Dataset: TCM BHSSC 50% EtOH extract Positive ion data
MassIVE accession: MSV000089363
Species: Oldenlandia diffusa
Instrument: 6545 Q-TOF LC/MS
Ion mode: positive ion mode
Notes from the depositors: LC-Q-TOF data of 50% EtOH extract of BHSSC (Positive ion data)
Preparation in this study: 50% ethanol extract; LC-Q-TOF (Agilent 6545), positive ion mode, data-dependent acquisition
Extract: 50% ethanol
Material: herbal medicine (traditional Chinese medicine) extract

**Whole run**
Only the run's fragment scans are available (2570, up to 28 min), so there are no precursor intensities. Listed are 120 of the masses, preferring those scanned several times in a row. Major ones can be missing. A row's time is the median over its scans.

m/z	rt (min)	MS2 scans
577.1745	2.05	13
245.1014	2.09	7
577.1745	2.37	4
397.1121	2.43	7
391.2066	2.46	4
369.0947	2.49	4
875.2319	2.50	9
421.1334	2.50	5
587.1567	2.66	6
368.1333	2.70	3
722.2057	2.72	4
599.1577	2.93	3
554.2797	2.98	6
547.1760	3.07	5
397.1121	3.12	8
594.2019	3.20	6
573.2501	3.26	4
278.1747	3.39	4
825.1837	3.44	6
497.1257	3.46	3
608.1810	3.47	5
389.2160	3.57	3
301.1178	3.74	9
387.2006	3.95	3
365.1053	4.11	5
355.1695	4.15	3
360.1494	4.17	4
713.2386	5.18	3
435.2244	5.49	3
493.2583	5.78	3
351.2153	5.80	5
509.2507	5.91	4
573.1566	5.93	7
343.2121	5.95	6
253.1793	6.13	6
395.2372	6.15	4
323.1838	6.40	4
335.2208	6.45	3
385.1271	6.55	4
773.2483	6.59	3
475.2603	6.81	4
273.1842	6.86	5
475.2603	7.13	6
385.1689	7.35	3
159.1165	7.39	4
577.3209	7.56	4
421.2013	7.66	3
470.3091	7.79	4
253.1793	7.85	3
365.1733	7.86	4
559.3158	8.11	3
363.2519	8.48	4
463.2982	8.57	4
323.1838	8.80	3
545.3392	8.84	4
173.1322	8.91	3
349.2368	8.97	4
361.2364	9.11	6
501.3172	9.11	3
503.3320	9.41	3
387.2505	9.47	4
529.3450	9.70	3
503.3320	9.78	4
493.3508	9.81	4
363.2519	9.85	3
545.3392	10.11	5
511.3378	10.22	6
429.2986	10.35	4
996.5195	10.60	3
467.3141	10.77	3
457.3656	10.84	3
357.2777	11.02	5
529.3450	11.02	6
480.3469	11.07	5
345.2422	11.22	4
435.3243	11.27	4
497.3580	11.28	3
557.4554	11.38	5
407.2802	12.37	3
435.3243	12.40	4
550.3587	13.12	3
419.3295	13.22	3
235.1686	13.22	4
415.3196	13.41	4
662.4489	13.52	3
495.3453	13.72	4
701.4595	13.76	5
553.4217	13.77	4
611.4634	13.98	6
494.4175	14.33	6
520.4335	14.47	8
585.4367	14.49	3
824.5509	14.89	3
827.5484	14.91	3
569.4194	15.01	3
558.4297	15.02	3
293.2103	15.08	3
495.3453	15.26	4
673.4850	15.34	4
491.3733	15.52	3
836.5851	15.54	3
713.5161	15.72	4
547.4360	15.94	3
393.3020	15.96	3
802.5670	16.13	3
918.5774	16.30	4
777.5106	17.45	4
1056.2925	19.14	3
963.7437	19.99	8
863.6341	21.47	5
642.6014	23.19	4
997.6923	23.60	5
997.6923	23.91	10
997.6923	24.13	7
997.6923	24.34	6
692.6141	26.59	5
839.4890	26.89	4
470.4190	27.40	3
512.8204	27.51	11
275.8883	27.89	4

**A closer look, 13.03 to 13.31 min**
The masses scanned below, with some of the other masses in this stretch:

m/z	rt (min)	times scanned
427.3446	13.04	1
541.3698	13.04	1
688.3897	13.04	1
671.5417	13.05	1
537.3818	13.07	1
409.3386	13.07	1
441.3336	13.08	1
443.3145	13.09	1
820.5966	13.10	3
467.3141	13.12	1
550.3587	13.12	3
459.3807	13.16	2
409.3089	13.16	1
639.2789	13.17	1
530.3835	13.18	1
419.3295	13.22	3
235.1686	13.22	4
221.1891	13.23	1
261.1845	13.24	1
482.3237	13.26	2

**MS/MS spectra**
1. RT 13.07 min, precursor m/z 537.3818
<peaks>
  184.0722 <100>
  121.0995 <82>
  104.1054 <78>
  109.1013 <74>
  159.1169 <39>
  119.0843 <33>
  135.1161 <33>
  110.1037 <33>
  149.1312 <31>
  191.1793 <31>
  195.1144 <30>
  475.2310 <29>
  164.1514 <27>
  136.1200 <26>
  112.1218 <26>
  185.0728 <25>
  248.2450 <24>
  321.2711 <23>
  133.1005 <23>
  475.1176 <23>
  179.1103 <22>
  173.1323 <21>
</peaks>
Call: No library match. No confident formula. By mass alone: 173.1323 C13H17+, 159.1169 C12H15+, 135.1161 C10H15+, 133.1005 C10H13+, 109.1013 C8H13+, 104.1054 C5H14NO+. Often a marker: 104.1054 (choline); isomers are possible.

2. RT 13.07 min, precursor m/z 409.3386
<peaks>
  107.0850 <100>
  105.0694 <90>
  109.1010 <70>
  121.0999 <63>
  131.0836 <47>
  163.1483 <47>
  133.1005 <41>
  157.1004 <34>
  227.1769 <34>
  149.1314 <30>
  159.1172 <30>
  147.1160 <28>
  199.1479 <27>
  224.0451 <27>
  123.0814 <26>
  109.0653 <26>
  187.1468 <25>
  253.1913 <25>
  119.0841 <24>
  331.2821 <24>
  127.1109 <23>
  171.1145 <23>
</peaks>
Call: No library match. Candidate ion formulas, none certain: C24H45N2O3+ 0.08. By mass alone: 163.1483 C12H19+, 159.1172 C12H15+, 157.1004 C12H13+, 133.1005 C10H13+, 123.0814 C8H11O+, 109.1010 C8H13+, 109.0653 C7H9O+, 107.0850 C8H11+, 105.0694 C8H9+.

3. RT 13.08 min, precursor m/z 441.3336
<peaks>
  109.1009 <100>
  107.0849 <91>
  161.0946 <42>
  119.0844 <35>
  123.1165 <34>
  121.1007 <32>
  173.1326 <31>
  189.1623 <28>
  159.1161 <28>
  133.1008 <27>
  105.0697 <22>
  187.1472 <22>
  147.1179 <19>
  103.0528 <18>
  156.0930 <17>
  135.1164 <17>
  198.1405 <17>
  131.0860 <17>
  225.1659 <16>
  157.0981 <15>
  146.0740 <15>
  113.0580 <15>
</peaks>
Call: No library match. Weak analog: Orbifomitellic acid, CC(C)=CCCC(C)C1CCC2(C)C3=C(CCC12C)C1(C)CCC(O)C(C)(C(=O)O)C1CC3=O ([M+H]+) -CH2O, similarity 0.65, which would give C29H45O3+. No confident formula. By mass alone: 173.1326 C13H17+, 159.1161 C12H15+, 135.1164 C10H15+, 133.1008 C10H13+, 131.0860 C10H11+, 123.1165 C9H15+, 121.1007 C9H13+, 109.1009 C8H13+, 107.0849 C8H11+, 105.0697 C8H9+.

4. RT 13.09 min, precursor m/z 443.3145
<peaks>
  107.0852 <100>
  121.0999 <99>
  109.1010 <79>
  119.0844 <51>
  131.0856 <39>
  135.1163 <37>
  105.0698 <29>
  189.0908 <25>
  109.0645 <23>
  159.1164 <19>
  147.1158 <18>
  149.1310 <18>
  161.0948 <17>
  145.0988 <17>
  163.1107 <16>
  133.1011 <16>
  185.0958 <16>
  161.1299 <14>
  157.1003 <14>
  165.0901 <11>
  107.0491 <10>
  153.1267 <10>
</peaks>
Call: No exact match. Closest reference: Orbifomitellic acid, CC(C)=CCCC(C)C1CCC2(C)C3=C(CCC12C)C1(C)CCC(O)C(C)(C(=O)O)C1CC3=O ([M+H]+ 471.3469), shifted by -28.0313 (-C2H4). That gives C28H42O4 ([M+H]+). The link is tentative.
Peaks:
105.0698 = C8H9+
107.0491 = C7H7O+
107.0852 = C8H11+
109.0645 = C7H9O+
109.1010 = C8H13+
119.0844 = C9H11+
121.0999 = C9H13+
131.0856 = C10H11+
133.1011 = C10H13+
135.1163 = C10H15+
147.1158 = C11H15+
149.1310 = C11H17+
157.1003 = C12H13+
159.1164 = C12H15+
161.0948 = C11H13O+
185.0958 = C13H13O+

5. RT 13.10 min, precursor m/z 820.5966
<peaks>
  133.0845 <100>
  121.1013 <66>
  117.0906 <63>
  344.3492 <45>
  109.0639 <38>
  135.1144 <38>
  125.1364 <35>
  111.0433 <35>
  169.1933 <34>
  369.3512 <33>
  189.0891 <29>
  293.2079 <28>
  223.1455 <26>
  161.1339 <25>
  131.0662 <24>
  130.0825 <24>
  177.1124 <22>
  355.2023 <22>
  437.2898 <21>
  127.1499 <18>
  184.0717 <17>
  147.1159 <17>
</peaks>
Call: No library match. No confident formula. By mass alone: 169.1933 C12H25+, 121.1013 C9H13+.

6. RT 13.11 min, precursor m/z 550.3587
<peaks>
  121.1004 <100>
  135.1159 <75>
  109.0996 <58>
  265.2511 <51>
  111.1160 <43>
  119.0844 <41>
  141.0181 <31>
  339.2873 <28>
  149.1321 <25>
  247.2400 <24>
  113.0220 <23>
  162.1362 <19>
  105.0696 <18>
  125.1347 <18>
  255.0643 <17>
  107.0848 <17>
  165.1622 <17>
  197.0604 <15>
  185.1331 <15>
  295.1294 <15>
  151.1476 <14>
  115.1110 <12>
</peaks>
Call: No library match. Candidate ion formulas, none certain: C27H52NO10+ 0.39. By mass alone: 151.1476 C11H19+, 149.1321 C11H17+, 111.1160 C8H15+, 105.0696 C8H9+.

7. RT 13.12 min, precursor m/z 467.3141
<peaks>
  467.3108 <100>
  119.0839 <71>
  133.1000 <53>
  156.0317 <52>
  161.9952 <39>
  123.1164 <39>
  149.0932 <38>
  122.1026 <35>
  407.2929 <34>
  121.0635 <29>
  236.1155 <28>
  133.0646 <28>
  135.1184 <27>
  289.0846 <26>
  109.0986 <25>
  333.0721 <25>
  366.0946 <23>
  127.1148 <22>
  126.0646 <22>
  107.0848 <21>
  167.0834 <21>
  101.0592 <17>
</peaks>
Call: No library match. No confident formula. Mass differences fit C2H4O2 to 407.2929. By mass alone: 123.1164 C9H15+.

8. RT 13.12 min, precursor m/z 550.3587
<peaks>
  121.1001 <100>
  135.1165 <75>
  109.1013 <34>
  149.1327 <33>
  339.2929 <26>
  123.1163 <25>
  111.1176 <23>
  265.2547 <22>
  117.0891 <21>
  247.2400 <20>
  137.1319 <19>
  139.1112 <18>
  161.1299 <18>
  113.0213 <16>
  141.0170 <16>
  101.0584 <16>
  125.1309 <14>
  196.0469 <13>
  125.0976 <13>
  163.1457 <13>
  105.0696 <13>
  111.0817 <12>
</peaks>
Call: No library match. No confident formula. By mass alone: 149.1327 C11H17+, 137.1319 C10H17+, 135.1165 C10H15+, 125.1309 C9H17+, 123.1163 C9H15+, 111.1176 C8H15+, 109.1013 C8H13+, 105.0696 C8H9+.

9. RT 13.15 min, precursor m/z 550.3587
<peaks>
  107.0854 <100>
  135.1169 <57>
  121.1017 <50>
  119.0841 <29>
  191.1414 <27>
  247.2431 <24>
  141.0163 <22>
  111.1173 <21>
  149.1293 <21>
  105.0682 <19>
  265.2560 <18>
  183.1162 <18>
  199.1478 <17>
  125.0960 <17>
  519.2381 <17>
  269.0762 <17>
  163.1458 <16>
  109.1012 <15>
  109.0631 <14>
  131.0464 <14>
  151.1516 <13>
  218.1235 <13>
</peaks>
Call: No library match. No confident formula. By mass alone: 135.1169 C10H15+, 121.1017 C9H13+, 111.1173 C8H15+, 109.1012 C8H13+, 107.0854 C8H11+.

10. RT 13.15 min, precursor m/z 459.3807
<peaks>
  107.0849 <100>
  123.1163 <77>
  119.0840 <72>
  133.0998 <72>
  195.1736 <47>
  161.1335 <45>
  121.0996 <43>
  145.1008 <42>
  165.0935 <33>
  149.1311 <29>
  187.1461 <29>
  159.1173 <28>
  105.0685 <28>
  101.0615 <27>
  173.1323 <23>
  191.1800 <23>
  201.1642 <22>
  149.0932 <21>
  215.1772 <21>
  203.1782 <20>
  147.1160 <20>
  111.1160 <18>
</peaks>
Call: Best ion formula, uncertain: C30H51O3+.
Peaks:
105.0685 = C8H9+
107.0849 = C8H11+
111.1160 = C8H15+
119.0840 = C9H11+
121.0996 = C9H13+
123.1163 = C9H15+
133.0998 = C10H13+
145.1008 = C11H13+
147.1160 = C11H15+
149.1311 = C11H17+
159.1173 = C12H15+
173.1323 = C13H17+
187.1461 = C14H19+
191.1800 = C14H23+
195.1736 = C13H23O+
201.1642 = C15H21+
203.1782 = C15H23+
215.1772 = C16H23+

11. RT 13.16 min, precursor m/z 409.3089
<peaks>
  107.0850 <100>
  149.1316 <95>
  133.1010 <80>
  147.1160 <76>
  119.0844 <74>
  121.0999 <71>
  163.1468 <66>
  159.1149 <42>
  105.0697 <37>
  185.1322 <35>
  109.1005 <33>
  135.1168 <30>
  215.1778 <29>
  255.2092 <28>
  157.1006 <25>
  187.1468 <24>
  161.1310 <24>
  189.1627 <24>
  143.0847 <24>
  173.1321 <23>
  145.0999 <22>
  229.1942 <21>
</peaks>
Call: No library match. Candidate ion formulas, none certain: C28H41O2+ 0.73; C23H41N2O4+ 0.09. Under C28H41O2+: assigned ions: 255.2092 C19H27+, 229.1942 C17H25+, 215.1778 C16H23+, 189.1627 C14H21+, 187.1468 C14H19+, 185.1322 C14H17+, 173.1321 C13H17+, 163.1468 C12H19+, 161.1310 C12H17+, 159.1149 C12H15+, 157.1006 C12H13+, 149.1316 C11H17+, 147.1160 C11H15+, 145.0999 C11H13+, 143.0847 C11H11+, 135.1168 C10H15+, 133.1010 C10H13+, 121.0999 C9H13+, 119.0844 C9H11+, 109.1005 C8H13+, 107.0850 C8H11+, 105.0697 C8H9+.

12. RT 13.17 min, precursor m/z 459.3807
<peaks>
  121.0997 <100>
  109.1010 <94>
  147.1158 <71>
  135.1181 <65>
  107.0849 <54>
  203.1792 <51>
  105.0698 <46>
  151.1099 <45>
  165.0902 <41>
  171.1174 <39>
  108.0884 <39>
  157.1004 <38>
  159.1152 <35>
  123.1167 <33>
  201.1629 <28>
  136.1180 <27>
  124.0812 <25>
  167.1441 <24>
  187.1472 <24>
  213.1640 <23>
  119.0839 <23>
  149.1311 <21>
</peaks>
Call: Best ion formula, uncertain: C30H51O3+.
Peaks:
105.0698 = C8H9+
107.0849 = C8H11+
109.1010 = C8H13+
119.0839 = C9H11+
121.0997 = C9H13+
123.1167 = C9H15+
147.1158 = C11H15+
149.1311 = C11H17+
151.1099 = C10H15O+
157.1004 = C12H13+
159.1152 = C12H15+
165.0902 = C10H13O2+
171.1174 = C13H15+
187.1472 = C14H19+
201.1629 = C15H21+
203.1792 = C15H23+
213.1640 = C16H21+

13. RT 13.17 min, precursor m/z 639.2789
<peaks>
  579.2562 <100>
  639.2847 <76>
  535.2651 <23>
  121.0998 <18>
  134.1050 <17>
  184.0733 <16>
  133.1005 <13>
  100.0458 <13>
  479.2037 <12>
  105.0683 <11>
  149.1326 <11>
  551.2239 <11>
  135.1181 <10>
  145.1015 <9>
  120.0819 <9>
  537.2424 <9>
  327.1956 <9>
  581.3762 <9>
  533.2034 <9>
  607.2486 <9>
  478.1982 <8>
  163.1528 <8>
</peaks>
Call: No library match. No confident formula. Mass differences fit C2H4O2 to 579.2562. By mass alone: 149.1326 C11H17+, 145.1015 C11H13+, 133.1005 C10H13+.

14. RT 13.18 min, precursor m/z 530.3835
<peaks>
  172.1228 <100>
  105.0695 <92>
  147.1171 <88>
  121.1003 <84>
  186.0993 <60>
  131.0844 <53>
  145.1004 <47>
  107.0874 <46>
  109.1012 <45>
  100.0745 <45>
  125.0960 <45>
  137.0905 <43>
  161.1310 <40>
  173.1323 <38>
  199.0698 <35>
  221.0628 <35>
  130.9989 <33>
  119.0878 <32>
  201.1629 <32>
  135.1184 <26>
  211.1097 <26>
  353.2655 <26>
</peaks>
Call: Best ion formula, uncertain: C32H52NO5+.
Peaks:
100.0745 = C5H10NO+
105.0695 = C8H9+
109.1012 = C8H13+
121.1003 = C9H13+
125.0960 = C8H13O+
131.0844 = C10H11+
145.1004 = C11H13+
147.1171 = C11H15+
161.1310 = C12H17+
173.1323 = C13H17+
201.1629 = C15H21+
211.1097 = C15H15O+
353.2655 = C21H37O4+

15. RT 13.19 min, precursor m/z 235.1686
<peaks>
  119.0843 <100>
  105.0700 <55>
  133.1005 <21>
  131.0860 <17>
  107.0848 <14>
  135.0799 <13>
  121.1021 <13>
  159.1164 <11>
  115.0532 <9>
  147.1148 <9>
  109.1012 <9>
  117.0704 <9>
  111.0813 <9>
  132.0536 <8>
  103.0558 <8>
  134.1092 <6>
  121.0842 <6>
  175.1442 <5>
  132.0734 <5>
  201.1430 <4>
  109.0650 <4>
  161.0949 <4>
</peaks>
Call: Ion formula C15H23O2+; adduct and structure open.
Peaks:
105.0700 = C8H9+
107.0848 = C8H11+
109.0650 = C7H9O+
109.1012 = C8H13+
111.0813 = C7H11O+
115.0532 = C9H7+
117.0704 = C9H9+
119.0843 = C9H11+
121.1021 = C9H13+
131.0860 = C10H11+
133.1005 = C10H13+
135.0799 = C9H11O+
159.1164 = C12H15+ loss of C3H8O2
161.0949 = C11H13O+ loss of C4H10O

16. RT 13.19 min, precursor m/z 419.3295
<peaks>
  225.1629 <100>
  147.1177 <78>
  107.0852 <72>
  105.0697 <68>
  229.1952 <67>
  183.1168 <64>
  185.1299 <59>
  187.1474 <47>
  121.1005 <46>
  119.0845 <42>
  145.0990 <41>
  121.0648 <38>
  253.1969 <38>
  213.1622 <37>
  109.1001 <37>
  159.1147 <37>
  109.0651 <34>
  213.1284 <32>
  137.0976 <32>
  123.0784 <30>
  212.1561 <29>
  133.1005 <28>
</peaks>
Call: Best ion formula, uncertain: C30H43O+. This scan alone may not settle the call.
Peaks:
105.0697 = C8H9+
107.0852 = C8H11+
109.0651 = C7H9O+
109.1001 = C8H13+
119.0845 = C9H11+
121.0648 = C8H9O+
121.1005 = C9H13+
133.1005 = C10H13+
147.1177 = C11H15+
183.1168 = C14H15+
187.1474 = C14H19+
213.1284 = C15H17O+
213.1622 = C16H21+
225.1629 = C17H21+
229.1952 = C17H25+

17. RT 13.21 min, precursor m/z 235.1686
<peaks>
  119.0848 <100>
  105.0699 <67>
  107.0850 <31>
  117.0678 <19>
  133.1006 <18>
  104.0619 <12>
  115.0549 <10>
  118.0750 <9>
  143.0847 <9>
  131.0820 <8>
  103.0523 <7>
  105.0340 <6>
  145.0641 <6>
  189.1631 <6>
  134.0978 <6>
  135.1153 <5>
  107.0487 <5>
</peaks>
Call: Likely formula C15H22O2 ([M+H]+, ion C15H23O2+). Class: Prenol lipids.
Peaks:
105.0340 = C7H5O+
105.0699 = C8H9+
107.0487 = C7H7O+
107.0850 = C8H11+
115.0549 = C9H7+
119.0848 = C9H11+
133.1006 = C10H13+
135.1153 = C10H15+
189.1631 = C14H21+ loss of CH2O2
Possible structures for C15H22O2 [M+H]+ (probability):
0.13 Polygodial, CC1(C)CCCC2(C)C(C=O)C(C=O)=CCC12
0.03 Cinnamolide, CC1(C)CCCC2(C)C3COC(=O)C3=CCC12
0.84 other

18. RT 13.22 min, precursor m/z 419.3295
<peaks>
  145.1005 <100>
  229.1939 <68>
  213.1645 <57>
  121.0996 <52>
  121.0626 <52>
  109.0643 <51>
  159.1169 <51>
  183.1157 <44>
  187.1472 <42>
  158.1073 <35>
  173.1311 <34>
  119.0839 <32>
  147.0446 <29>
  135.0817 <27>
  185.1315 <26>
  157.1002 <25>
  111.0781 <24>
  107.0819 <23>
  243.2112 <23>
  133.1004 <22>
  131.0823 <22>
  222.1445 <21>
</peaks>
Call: Best ion formula, uncertain: C30H43O+. This scan alone may not settle the call.
Peaks:
109.0643 = C7H9O+
119.0839 = C9H11+
121.0996 = C9H13+
133.1004 = C10H13+
145.1005 = C11H13+
157.1002 = C12H13+
159.1169 = C12H15+
173.1311 = C13H17+
183.1157 = C14H15+
185.1315 = C14H17+
187.1472 = C14H19+
213.1645 = C16H21+
229.1939 = C17H25+
243.2112 = C18H27+

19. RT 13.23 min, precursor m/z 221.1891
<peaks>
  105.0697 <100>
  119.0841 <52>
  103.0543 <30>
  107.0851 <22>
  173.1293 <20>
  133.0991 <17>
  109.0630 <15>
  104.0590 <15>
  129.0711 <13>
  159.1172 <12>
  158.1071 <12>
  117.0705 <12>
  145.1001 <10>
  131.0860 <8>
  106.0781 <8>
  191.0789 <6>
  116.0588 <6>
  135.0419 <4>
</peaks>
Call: Ion formula C15H25O+; adduct and structure open.
Peaks:
103.0543 = C8H7+
105.0697 = C8H9+
107.0851 = C8H11+
109.0630 = C7H9O+
117.0705 = C9H9+
119.0841 = C9H11+
159.1172 = C12H15+

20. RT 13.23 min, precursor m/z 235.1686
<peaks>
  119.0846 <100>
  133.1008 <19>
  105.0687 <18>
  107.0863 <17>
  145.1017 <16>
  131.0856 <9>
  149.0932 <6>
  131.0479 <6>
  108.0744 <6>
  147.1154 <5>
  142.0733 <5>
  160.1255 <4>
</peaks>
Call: Ion formula C15H23O2+; adduct and structure open.
Peaks:
105.0687 = C8H9+
107.0863 = C8H11+
119.0846 = C9H11+
131.0856 = C10H11+
133.1008 = C10H13+
145.1017 = C11H13+ loss of C4H10O2
147.1154 = C11H15+ loss of C4H8O2

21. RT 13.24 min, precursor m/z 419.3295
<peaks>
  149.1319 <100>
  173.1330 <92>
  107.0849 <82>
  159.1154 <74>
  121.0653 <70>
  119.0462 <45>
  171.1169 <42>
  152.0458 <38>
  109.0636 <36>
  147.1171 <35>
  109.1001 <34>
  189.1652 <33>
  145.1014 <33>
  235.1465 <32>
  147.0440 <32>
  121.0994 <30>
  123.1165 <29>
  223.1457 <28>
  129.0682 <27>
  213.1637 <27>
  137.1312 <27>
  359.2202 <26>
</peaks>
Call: Best ion formula, uncertain: C30H43O+.
Peaks:
107.0849 = C8H11+
109.0636 = C7H9O+
109.1001 = C8H13+
121.0653 = C8H9O+
121.0994 = C9H13+
123.1165 = C9H15+
129.0682 = C10H9+
137.1312 = C10H17+
145.1014 = C11H13+
147.1171 = C11H15+
149.1319 = C11H17+
159.1154 = C12H15+
171.1169 = C13H15+
173.1330 = C13H17+
213.1637 = C16H21+
223.1457 = C17H19+
235.1465 = C18H19+

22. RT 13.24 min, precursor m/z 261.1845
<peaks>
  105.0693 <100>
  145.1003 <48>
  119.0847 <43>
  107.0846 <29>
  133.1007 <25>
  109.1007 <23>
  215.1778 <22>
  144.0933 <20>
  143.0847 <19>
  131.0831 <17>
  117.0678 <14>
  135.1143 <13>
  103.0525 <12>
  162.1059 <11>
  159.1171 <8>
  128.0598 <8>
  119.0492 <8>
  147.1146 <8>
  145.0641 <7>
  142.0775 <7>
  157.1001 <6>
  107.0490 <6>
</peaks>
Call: Ion formula C17H25O2+; adduct and structure open.
Peaks:
103.0525 = C8H7+
105.0693 = C8H9+
107.0490 = C7H7O+
107.0846 = C8H11+
109.1007 = C8H13+
119.0492 = C8H7O+
119.0847 = C9H11+
133.1007 = C10H13+
143.0847 = C11H11+
145.0641 = C10H9O+
145.1003 = C11H13+
157.1001 = C12H13+
159.1171 = C12H15+
215.1778 = C16H23+ loss of CH2O2

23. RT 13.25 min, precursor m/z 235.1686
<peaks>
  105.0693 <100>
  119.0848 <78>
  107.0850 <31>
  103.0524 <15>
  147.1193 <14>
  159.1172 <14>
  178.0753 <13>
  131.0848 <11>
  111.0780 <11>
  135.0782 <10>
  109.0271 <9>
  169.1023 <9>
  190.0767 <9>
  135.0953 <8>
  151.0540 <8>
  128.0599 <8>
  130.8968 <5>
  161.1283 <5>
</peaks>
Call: Ion formula C15H23O2+; adduct and structure open.
Peaks:
105.0693 = C8H9+
107.0850 = C8H11+
109.0271 = C6H5O2+
119.0848 = C9H11+
131.0848 = C10H11+
159.1172 = C12H15+ loss of C3H8O2
Possible structures for C15H22O2 [M+H]+ (probability):
0.14 Bakkenolide A, C=C1COC(=O)C12CC1CCCC(C)C1(C)C2
0.04 Dihydroisoalantolactone, C=C1CCCC2(C)CC3OC(=O)C(C)C3CC12
0.82 other

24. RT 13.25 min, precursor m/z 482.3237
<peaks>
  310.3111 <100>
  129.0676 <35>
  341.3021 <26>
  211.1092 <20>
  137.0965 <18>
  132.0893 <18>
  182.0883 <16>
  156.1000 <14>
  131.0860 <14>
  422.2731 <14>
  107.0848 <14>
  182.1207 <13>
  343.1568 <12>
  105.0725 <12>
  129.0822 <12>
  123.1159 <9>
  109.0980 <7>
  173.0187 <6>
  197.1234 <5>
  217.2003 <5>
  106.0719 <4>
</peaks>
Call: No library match. No confident formula. Mass differences fit C2H8NO4P to 341.3021. By mass alone: 137.0965 C9H13O+, 131.0860 C10H11+.

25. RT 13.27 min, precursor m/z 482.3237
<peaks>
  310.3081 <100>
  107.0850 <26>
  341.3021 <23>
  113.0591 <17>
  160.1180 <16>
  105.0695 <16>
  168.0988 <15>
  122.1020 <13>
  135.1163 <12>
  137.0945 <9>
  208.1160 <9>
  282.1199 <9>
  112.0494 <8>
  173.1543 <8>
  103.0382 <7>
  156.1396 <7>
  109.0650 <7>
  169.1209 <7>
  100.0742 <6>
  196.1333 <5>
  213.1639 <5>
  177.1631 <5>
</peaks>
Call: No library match. No confident formula. Mass differences fit C2H8NO4P to 341.3021. By mass alone: 173.1543 C10H21O2+, 135.1163 C10H15+, 107.0850 C8H11+, 105.0695 C8H9+, 103.0382 C4H7O3+.

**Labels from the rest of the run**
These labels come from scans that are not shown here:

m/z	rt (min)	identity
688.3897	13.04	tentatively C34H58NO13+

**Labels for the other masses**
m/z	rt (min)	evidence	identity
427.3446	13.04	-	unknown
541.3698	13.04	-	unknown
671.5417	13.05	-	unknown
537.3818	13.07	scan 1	unknown
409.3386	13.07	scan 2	unknown
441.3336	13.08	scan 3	unknown
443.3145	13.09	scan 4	probably C28H42O4 [M+H]+
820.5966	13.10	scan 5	unknown
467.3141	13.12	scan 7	unknown
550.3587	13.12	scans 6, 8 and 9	unknown
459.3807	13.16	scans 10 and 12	tentatively C30H51O3+
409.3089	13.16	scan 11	unknown
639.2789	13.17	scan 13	unknown
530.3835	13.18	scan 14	tentatively C32H52NO5+
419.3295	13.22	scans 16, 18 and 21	tentatively C30H43O+
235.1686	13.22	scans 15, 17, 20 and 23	probably C15H22O2 [M+H]+
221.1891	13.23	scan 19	C15H25O+
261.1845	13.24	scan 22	C17H25O2+
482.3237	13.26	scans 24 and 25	unknown